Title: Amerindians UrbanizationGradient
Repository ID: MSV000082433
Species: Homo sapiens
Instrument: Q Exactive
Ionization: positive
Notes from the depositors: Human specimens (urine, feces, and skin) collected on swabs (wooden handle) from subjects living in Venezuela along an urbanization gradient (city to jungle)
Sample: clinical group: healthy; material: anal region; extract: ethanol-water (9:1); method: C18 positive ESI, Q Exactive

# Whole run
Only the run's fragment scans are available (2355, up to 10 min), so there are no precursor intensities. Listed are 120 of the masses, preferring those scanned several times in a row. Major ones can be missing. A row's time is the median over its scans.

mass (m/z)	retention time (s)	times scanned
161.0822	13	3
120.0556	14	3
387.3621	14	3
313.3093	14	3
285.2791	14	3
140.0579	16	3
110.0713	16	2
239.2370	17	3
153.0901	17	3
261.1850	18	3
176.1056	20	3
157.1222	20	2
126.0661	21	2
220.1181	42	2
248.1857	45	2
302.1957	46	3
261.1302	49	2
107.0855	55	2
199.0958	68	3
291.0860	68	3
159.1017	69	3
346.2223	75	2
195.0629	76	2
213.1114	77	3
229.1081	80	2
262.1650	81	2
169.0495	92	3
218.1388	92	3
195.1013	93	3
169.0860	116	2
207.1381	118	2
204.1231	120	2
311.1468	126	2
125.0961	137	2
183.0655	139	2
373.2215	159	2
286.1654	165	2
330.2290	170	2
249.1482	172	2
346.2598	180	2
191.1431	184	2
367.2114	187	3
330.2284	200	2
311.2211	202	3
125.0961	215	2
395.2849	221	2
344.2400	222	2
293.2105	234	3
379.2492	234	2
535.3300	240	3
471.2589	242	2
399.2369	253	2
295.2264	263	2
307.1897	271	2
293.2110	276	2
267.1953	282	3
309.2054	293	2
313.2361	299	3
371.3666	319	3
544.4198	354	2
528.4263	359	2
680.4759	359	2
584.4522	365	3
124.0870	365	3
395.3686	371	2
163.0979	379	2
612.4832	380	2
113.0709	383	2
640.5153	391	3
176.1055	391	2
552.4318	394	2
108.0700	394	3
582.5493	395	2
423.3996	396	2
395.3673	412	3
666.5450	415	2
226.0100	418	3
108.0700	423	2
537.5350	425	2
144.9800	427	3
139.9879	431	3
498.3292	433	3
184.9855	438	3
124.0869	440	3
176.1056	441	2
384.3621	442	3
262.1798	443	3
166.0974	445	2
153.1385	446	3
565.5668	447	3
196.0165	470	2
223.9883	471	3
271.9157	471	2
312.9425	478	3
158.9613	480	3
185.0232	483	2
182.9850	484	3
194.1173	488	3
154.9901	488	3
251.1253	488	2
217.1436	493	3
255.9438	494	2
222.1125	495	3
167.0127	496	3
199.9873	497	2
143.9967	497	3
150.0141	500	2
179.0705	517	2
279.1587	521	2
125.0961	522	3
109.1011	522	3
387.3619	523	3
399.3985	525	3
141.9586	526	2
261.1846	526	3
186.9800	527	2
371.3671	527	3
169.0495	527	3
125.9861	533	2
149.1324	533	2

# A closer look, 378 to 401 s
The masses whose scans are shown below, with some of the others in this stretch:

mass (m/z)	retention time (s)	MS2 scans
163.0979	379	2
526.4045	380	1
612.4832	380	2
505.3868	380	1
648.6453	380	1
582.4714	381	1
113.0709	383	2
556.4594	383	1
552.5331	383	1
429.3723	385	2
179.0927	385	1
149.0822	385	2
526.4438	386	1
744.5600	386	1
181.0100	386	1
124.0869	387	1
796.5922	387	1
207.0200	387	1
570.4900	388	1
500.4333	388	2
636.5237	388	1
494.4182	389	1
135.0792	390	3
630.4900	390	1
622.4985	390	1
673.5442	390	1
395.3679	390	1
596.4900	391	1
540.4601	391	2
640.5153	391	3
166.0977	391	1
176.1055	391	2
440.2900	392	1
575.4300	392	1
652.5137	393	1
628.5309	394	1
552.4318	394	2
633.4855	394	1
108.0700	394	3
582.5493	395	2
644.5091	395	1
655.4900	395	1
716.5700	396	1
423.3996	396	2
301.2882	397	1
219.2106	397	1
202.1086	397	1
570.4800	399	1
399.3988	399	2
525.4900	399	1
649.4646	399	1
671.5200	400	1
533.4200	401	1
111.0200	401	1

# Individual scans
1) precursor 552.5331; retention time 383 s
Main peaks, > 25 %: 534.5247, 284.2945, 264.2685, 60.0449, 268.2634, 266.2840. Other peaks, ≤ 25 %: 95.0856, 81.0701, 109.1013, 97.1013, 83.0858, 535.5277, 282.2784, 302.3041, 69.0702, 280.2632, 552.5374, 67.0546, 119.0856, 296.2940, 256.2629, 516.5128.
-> [M+H]+ of Cer 18:1;O2/17:0, C35H69NO3 (rule-based lipid annotation).
Peak formulas, by exact mass: m/z 60.0449 C2H6NO+ | m/z 67.0546 C5H7+ | m/z 69.0702 C5H9+ | m/z 81.0701 C6H9+ | m/z 83.0858 C6H11+ | m/z 95.0856 C7H11+ | m/z 97.1013 C7H13+ | m/z 109.1013 C8H13+ | m/z 119.0856 C9H11+ | m/z 256.2629 C16H34NO+ | m/z 264.2685 C18H34N+ | m/z 266.2840 C18H36N+ | m/z 268.2634 C17H34NO+ | m/z 280.2632 C18H34NO+ | m/z 282.2784 C18H36NO+ | m/z 284.2945 C18H38NO+ | m/z 296.2940 C19H38NO+ | m/z 302.3041 C18H40NO2+ | m/z 516.5128 C35H66NO+ (2 H2O lost) | m/z 534.5247 C35H68NO2+ (H2O lost) | m/z 552.5374 C35H70NO3+ (precursor)

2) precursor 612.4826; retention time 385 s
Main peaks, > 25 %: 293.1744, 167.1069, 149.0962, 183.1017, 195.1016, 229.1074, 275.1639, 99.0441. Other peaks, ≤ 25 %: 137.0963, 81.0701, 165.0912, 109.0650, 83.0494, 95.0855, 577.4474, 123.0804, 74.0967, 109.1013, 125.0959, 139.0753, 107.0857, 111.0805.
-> Ion formula probably C35H66NO7+. (p = 0.58).
Peak formulas, by exact mass: m/z 81.0701 C6H9+ | m/z 83.0494 C5H7O+ | m/z 95.0855 C7H11+ | m/z 99.0441 C5H7O2+ | m/z 107.0857 C8H11+ | m/z 109.0650 C7H9O+ | m/z 109.1013 C8H13+ | m/z 111.0805 C7H11O+ | m/z 137.0963 C9H13O+ | m/z 139.0753 C8H11O2+ | m/z 165.0912 C10H13O2+ | m/z 167.1069 C10H15O2+ | m/z 183.1017 C10H15O3+ | m/z 195.1016 C11H15O3+ | m/z 229.1074 C11H17O5+ | m/z 275.1639 C17H23O3+ | m/z 293.1744 C17H25O4+ | m/z 577.4474 C35H61O6+ (H2O + NH3 lost)

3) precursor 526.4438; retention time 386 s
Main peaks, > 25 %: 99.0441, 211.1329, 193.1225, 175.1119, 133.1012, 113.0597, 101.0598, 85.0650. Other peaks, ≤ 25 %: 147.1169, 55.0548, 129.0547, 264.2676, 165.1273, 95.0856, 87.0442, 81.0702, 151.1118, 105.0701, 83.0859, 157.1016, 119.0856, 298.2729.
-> Small ions: 157.1016 C12H13+, 147.1169 C11H15+, 119.0856 C9H11+, 105.0701 C8H9+, 95.0856 C7H11+, 87.0442 C4H7O2+, 83.0859 C6H11+, 81.0702 C6H9+, 55.0548 C4H7+. Tentative formulas, best first: C31H60NO5+, score 0.48. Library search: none.

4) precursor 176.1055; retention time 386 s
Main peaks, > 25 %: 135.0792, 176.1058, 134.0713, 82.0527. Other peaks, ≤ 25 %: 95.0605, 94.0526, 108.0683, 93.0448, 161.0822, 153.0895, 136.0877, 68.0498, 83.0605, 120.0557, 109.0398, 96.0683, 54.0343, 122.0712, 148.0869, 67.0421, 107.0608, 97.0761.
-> Ion formula probably C9H15NNaO+. Another ion of the same compound would help confirm this. (p = 0.52).
Peak formulas, by exact mass: m/z 68.0498 C4H6N+ | m/z 176.1058 C9H15NNaO+ (precursor)

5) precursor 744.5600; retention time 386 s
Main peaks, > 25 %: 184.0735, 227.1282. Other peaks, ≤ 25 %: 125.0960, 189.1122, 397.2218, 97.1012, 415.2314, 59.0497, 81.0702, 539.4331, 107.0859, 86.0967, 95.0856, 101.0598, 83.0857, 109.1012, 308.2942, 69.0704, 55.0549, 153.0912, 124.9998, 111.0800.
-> Small ions: 109.1012 C8H13+, 107.0859 C8H11+, 97.1012 C7H13+, 95.0856 C7H11+, 86.0967 C5H12N+, 83.0857 C6H11+, 81.0702 C6H9+, 59.0497 C3H7O+. No formula scored well. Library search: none.

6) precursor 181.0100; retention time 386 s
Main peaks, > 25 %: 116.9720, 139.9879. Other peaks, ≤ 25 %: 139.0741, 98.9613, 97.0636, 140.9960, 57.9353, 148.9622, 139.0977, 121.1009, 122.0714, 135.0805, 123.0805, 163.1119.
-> Reads as inorganic or metal-containing ion. A better scan would help confirm this. (p = 0.77)

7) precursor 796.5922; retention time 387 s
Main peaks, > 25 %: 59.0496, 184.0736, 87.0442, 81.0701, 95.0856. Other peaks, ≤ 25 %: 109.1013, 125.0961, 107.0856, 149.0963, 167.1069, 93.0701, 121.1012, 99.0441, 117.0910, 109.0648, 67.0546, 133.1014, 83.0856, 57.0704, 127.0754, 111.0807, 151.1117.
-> Small ions: 111.0807 C7H11O+, 109.1013 C8H13+, 107.0856 C8H11+, 95.0856 C7H11+, 93.0701 C7H9+, 87.0442 C4H7O2+, 83.0856 C6H11+, 81.0701 C6H9+, 67.0546 C5H7+, 59.0496 C3H7O+, 57.0704 C4H9+. No formula scored well. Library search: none.

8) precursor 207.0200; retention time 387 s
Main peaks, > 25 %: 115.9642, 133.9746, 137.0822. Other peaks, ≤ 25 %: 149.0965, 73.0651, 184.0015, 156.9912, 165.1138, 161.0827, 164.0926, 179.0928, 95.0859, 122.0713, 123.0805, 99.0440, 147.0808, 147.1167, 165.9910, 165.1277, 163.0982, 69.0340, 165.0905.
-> No formula scored well. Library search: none.

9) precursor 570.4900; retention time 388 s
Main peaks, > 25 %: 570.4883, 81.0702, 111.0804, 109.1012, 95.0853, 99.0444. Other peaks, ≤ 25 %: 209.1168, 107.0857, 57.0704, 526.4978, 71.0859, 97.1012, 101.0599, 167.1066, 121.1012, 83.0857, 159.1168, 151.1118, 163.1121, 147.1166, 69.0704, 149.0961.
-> Tentative formulas, best first: C37H64NO3+, score 0.62. Assuming C37H64NO3+: assigned ions: 526.4978 C36H64NO+, 209.1168 C12H17O3+, 167.1066 C10H15O2+, 163.1121 C11H15O+, 159.1168 C12H15+, 151.1118 C10H15O+, 147.1166 C11H15+, 111.0804 C7H11O+, 109.1012 C8H13+, 107.0857 C8H11+, 101.0599 C5H9O2+, 99.0444 C5H7O2+, 97.1012 C7H13+, 95.0853 C7H11+, 83.0857 C6H11+, 81.0702 C6H9+, 71.0859 C5H11+, 69.0704 C5H9+, 57.0704 C4H9+. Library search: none.

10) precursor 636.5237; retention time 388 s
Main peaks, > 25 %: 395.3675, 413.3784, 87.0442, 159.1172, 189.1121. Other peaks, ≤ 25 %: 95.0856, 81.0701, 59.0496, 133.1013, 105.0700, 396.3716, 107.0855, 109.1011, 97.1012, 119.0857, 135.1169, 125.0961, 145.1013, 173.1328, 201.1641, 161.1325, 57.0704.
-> Ion formula probably C38H70NO6+. (p = 0.81).
Peak formulas, by exact mass: m/z 57.0704 C4H9+ | m/z 59.0496 C3H7O+ | m/z 81.0701 C6H9+ | m/z 87.0442 C4H7O2+ | m/z 95.0856 C7H11+ | m/z 97.1012 C7H13+ | m/z 105.0700 C8H9+ | m/z 107.0855 C8H11+ | m/z 109.1011 C8H13+ | m/z 119.0857 C9H11+ | m/z 135.1169 C10H15+ | m/z 145.1013 C11H13+ | m/z 159.1172 C12H15+ | m/z 161.1325 C12H17+ | m/z 173.1328 C13H17+ | m/z 189.1121 C9H17O4+ | m/z 201.1641 C15H21+ | m/z 413.3784 C29H49O+

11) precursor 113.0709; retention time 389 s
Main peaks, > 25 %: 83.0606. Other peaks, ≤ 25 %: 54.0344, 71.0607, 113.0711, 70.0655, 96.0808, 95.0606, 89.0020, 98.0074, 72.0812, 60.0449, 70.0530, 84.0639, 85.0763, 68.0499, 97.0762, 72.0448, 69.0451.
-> Likely formula C5H8N2O ([M+H]+, ion C5H9N2O+). (p = 0.77).
Peak formulas, by exact mass: m/z 54.0344 C3H4N+ (C2H5NO lost) | m/z 70.0655 C4H8N+ (HNCO lost) | m/z 71.0607 C3H7N2+ (C2H2O lost) | m/z 83.0606 C4H7N2+ (CH2O lost) | m/z 95.0606 C5H7N2+ (H2O lost) | m/z 113.0711 C5H9N2O+ (precursor)

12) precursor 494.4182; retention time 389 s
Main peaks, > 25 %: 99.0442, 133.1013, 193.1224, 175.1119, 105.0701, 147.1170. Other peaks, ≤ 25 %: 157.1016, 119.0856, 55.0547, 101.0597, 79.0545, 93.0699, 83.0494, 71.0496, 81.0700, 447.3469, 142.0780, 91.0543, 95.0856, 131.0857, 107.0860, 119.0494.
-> Likely formula C30H52O4 ([M+NH4]+, ion C30H56NO4+). (p = 0.81).
Peak formulas, by exact mass: m/z 55.0547 C4H7+ | m/z 71.0496 C4H7O+ | m/z 79.0545 C6H7+ | m/z 81.0700 C6H9+ | m/z 83.0494 C5H7O+ | m/z 91.0543 C7H7+ | m/z 93.0699 C7H9+ | m/z 95.0856 C7H11+ | m/z 99.0442 C5H7O2+ | m/z 101.0597 C5H9O2+ | m/z 105.0701 C8H9+ | m/z 119.0856 C9H11+ | m/z 131.0857 C10H11+ | m/z 147.1170 C11H15+ | m/z 157.1016 C12H13+ | m/z 175.1119 C12H15O+ | m/z 193.1224 C12H17O2+

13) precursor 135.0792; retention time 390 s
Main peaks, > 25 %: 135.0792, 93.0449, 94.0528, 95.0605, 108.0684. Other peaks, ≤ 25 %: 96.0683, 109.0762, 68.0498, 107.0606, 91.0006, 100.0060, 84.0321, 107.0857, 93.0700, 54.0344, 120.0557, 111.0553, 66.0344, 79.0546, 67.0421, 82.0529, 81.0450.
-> Mass differences fit HCN to 108.0684. Small ions: 107.0857 C8H11+, 107.0606 C6H7N2+, 95.0605 C5H7N2+, 93.0700 C7H9+, 93.0449 C5H5N2+, 79.0546 C6H7+, 68.0498 C4H6N+, 66.0344 C4H4N+. No formula scored well. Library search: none.

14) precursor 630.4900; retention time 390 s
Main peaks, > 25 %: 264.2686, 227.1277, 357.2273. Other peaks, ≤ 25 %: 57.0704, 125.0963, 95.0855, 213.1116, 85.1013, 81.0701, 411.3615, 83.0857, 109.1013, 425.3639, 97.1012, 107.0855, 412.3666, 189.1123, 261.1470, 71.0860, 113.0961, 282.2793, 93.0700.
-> Small ions: 109.1013 C8H13+, 107.0855 C8H11+, 97.1012 C7H13+, 95.0855 C7H11+, 93.0700 C7H9+, 85.1013 C6H13+, 83.0857 C6H11+, 81.0701 C6H9+, 71.0860 C5H11+, 57.0704 C4H9+. No formula scored well. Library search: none.

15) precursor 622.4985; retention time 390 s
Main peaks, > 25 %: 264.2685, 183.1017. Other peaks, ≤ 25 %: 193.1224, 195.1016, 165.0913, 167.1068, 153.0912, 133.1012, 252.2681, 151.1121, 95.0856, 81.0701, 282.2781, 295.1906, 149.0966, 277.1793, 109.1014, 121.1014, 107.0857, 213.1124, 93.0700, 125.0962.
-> Small ions: 151.1121 C10H15O+, 109.1014 C8H13+, 107.0857 C8H11+, 95.0856 C7H11+, 93.0700 C7H9+, 81.0701 C6H9+. No formula scored well. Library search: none.

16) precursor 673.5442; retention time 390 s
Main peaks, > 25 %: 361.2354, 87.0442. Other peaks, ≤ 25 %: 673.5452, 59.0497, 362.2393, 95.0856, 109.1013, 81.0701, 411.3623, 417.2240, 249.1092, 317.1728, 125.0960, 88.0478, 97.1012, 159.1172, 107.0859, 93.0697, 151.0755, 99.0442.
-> Ion formula probably C38H74NO8+. What was isolated is the M+1 isotope of that ion.

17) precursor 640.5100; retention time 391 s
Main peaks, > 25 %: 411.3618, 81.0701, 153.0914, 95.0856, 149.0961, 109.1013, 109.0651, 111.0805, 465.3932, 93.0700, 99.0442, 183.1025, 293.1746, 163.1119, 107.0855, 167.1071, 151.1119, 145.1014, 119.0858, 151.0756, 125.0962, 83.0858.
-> Small ions: 145.1014 C11H13+, 119.0858 C9H11+, 109.1013 C8H13+, 109.0651 C7H9O+, 107.0855 C8H11+, 95.0856 C7H11+, 93.0700 C7H9+, 83.0858 C6H11+, 81.0701 C6H9+. No formula scored well. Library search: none.

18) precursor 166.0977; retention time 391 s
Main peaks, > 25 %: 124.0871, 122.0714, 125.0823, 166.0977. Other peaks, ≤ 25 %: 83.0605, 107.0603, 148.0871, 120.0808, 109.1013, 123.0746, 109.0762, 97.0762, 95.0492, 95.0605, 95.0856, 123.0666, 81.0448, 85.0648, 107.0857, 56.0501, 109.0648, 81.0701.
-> Likely formula C8H11N3O ([M+H]+, ion C8H12N3O+). (p = 0.88).
Structure candidates for C8H11N3O [M+H]+, most likely first: N-[(2-methylpyrimidin-4-yl)methyl]acetamide, CC(=O)NCc1ccnc(C)n1 (5%) | CC(=O)Cc1cnc(C)nc1N (in silico) (5%) | Cc1ncc(CCC=O)c(N)n1 (in silico) (3%) | something else (87%)
Peak formulas, by exact mass: m/z 83.0605 C4H7N2+ (C4H5NO lost) | m/z 107.0603 C6H7N2+ (C2H5NO lost) | m/z 122.0714 C6H8N3+ (C2H4O lost) | m/z 124.0871 C6H10N3+ (C2H2O lost) | m/z 148.0871 C8H10N3+ (H2O lost) | m/z 166.0977 C8H12N3O+ (precursor)

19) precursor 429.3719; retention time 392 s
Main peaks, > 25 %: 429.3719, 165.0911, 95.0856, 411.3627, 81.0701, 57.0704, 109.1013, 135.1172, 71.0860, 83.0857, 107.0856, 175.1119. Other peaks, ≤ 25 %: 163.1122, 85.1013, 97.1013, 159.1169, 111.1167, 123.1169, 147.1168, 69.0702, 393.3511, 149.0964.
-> [M+H]+ of C29H48O2; a weak lead is CCC(CCC(C)C1CCC2C3C(=O)C=C4CC(O)CCC4(C)C3CCC12C)C(C)C or something close to it. (p = 0.51). Likely class: Steroids and steroid derivatives.
Structure candidates for C29H48O2 [M+H]+, most likely first: CCC(CCC(C)C1CCC2C3C(=O)C=C4CC(O)CCC4(C)C3CCC12C)C(C)C (36%) | Stigmastane-3,6-dione, CCC(CCC(C)C1CCC2C3CC(=O)C4CC(=O)CCC4(C)C3CCC12C)C(C)C (5%) | CCC(CCC(C)C1CCC2C3C(C=O)=C4CC(O)CCC4(C)C3CCC12C)C(C)C (5%) | CCC(CCC(C)C1CCC2C3C(=O)C(=O)C4CCCCC4(C)C3CCC12C)C(C)C (4%) | CC(C)C(CCO)CCC(C)C1CCC2C3C(=O)C=C4CCCCC4(C)C3CCC12C (3%) | something else (47%)
Peak formulas, by exact mass: m/z 57.0704 C4H9+ | m/z 69.0702 C5H9+ | m/z 71.0860 C5H11+ | m/z 81.0701 C6H9+ | m/z 83.0857 C6H11+ | m/z 85.1013 C6H13+ | m/z 95.0856 C7H11+ | m/z 97.1013 C7H13+ | m/z 107.0856 C8H11+ | m/z 109.1013 C8H13+ | m/z 111.1167 C8H15+ | m/z 123.1169 C9H15+ | m/z 135.1172 C10H15+ | m/z 147.1168 C11H15+ | m/z 159.1169 C12H15+ | m/z 163.1122 C11H15O+ | m/z 165.0911 C10H13O2+ | m/z 175.1119 C12H15O+ | m/z 393.3511 C29H45+ (2 H2O lost) | m/z 411.3627 C29H47O+ (H2O lost) | m/z 429.3719 C29H49O2+ (precursor)

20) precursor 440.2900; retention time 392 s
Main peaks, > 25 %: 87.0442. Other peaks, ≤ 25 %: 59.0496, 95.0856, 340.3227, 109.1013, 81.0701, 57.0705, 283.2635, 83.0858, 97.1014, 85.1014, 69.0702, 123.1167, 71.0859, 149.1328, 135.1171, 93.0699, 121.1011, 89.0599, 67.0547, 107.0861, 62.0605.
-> Small ions: 109.1013 C8H13+, 95.0856 C7H11+, 87.0442 C4H7O2+, 81.0701 C6H9+, 59.0496 C3H7O+, 57.0705 C4H9+. Tentative formulas, best first: C26H38N3O3+, score 0.26. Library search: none.

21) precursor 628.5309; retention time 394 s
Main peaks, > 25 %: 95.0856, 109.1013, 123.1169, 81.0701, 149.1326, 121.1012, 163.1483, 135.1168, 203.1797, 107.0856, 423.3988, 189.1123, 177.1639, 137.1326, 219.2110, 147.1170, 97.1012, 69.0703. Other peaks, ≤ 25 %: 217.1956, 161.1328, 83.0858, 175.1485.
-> Likely formula C40H66O4 ([M+NH4]+, ion C40H70NO4+). (p = 0.94). Likely class: Prenol lipids.
Peak formulas, by exact mass: m/z 69.0703 C5H9+ | m/z 81.0701 C6H9+ | m/z 83.0858 C6H11+ | m/z 95.0856 C7H11+ | m/z 97.1012 C7H13+ | m/z 107.0856 C8H11+ | m/z 109.1013 C8H13+ | m/z 123.1169 C9H15+ | m/z 135.1168 C10H15+ | m/z 137.1326 C10H17+ | m/z 147.1170 C11H15+ | m/z 149.1326 C11H17+ | m/z 161.1328 C12H17+ | m/z 163.1483 C12H19+ | m/z 175.1485 C13H19+ | m/z 177.1639 C13H21+ | m/z 189.1123 C9H17O4+ | m/z 203.1797 C15H23+ | m/z 217.1956 C16H25+ | m/z 219.2110 C16H27+ | m/z 423.3988 C31H51+

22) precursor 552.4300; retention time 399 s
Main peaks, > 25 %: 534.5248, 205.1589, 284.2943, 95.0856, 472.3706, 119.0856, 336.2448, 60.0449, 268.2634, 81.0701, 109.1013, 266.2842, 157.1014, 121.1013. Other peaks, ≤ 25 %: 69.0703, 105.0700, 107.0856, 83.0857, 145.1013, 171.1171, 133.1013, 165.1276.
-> Small ions: 171.1171 C13H15+, 157.1014 C12H13+, 145.1013 C11H13+, 119.0856 C9H11+, 109.1013 C8H13+, 107.0856 C8H11+, 105.0700 C8H9+, 95.0856 C7H11+, 83.0857 C6H11+, 81.0701 C6H9+, 69.0703 C5H9+, 60.0449 C2H6NO+. No formula scored well. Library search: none.

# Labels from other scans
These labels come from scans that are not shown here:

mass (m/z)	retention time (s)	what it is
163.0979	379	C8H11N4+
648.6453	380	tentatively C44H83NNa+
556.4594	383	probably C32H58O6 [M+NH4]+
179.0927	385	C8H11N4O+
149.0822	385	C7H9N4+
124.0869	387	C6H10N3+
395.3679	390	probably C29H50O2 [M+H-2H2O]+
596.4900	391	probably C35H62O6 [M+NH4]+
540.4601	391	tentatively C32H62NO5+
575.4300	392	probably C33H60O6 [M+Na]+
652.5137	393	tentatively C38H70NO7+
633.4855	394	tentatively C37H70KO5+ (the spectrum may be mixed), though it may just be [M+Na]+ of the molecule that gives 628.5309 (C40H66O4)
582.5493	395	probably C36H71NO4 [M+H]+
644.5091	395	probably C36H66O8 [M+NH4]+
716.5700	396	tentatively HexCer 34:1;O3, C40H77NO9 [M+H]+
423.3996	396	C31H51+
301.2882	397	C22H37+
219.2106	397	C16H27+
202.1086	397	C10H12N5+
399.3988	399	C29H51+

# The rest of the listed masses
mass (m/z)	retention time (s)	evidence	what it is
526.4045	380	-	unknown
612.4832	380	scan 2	tentatively C35H66NO7+
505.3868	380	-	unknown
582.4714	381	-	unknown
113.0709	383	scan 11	probably C5H8N2O [M+H]+
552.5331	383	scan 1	Cer 18:1;O2/17:0, C35H69NO3 [M+H]+
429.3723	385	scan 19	tentatively CCC(CCC(C)C1CCC2C3C(=O)C=C4CC(O)CCC4(C)C3CCC12C)C(C)C or an isomer, C29H48O2 [M+H]+
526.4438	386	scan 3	unknown
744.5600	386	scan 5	unknown
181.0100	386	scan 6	probably an inorganic or metal-containing ion
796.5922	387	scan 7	unknown
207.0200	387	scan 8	unknown
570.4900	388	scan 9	unknown
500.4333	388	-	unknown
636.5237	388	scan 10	tentatively C38H70NO6+
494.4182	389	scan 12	probably C30H52O4 [M+NH4]+
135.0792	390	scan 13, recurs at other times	unknown (perhaps background, or a peak's tail)
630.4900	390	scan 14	unknown
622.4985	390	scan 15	unknown
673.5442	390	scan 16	perhaps an isotope peak of C38H74NO8+
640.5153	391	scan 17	unknown
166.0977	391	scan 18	probably C8H11N3O [M+H]+
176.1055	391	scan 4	tentatively C9H15NNaO+
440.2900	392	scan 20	unknown
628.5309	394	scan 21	probably C40H66O4 [M+NH4]+
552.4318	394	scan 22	unknown
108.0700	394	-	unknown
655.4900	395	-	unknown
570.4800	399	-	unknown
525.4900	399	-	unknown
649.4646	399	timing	probably [M+Na]+ of the molecule that gives 644.5091 (C36H66O8)
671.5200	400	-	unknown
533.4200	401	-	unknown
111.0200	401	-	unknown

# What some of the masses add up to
- At 395 s, 2 masses probably come from one molecule, C36H66O8: 644.5091 [M+NH4]+ and 649.4646 [M+Na]+.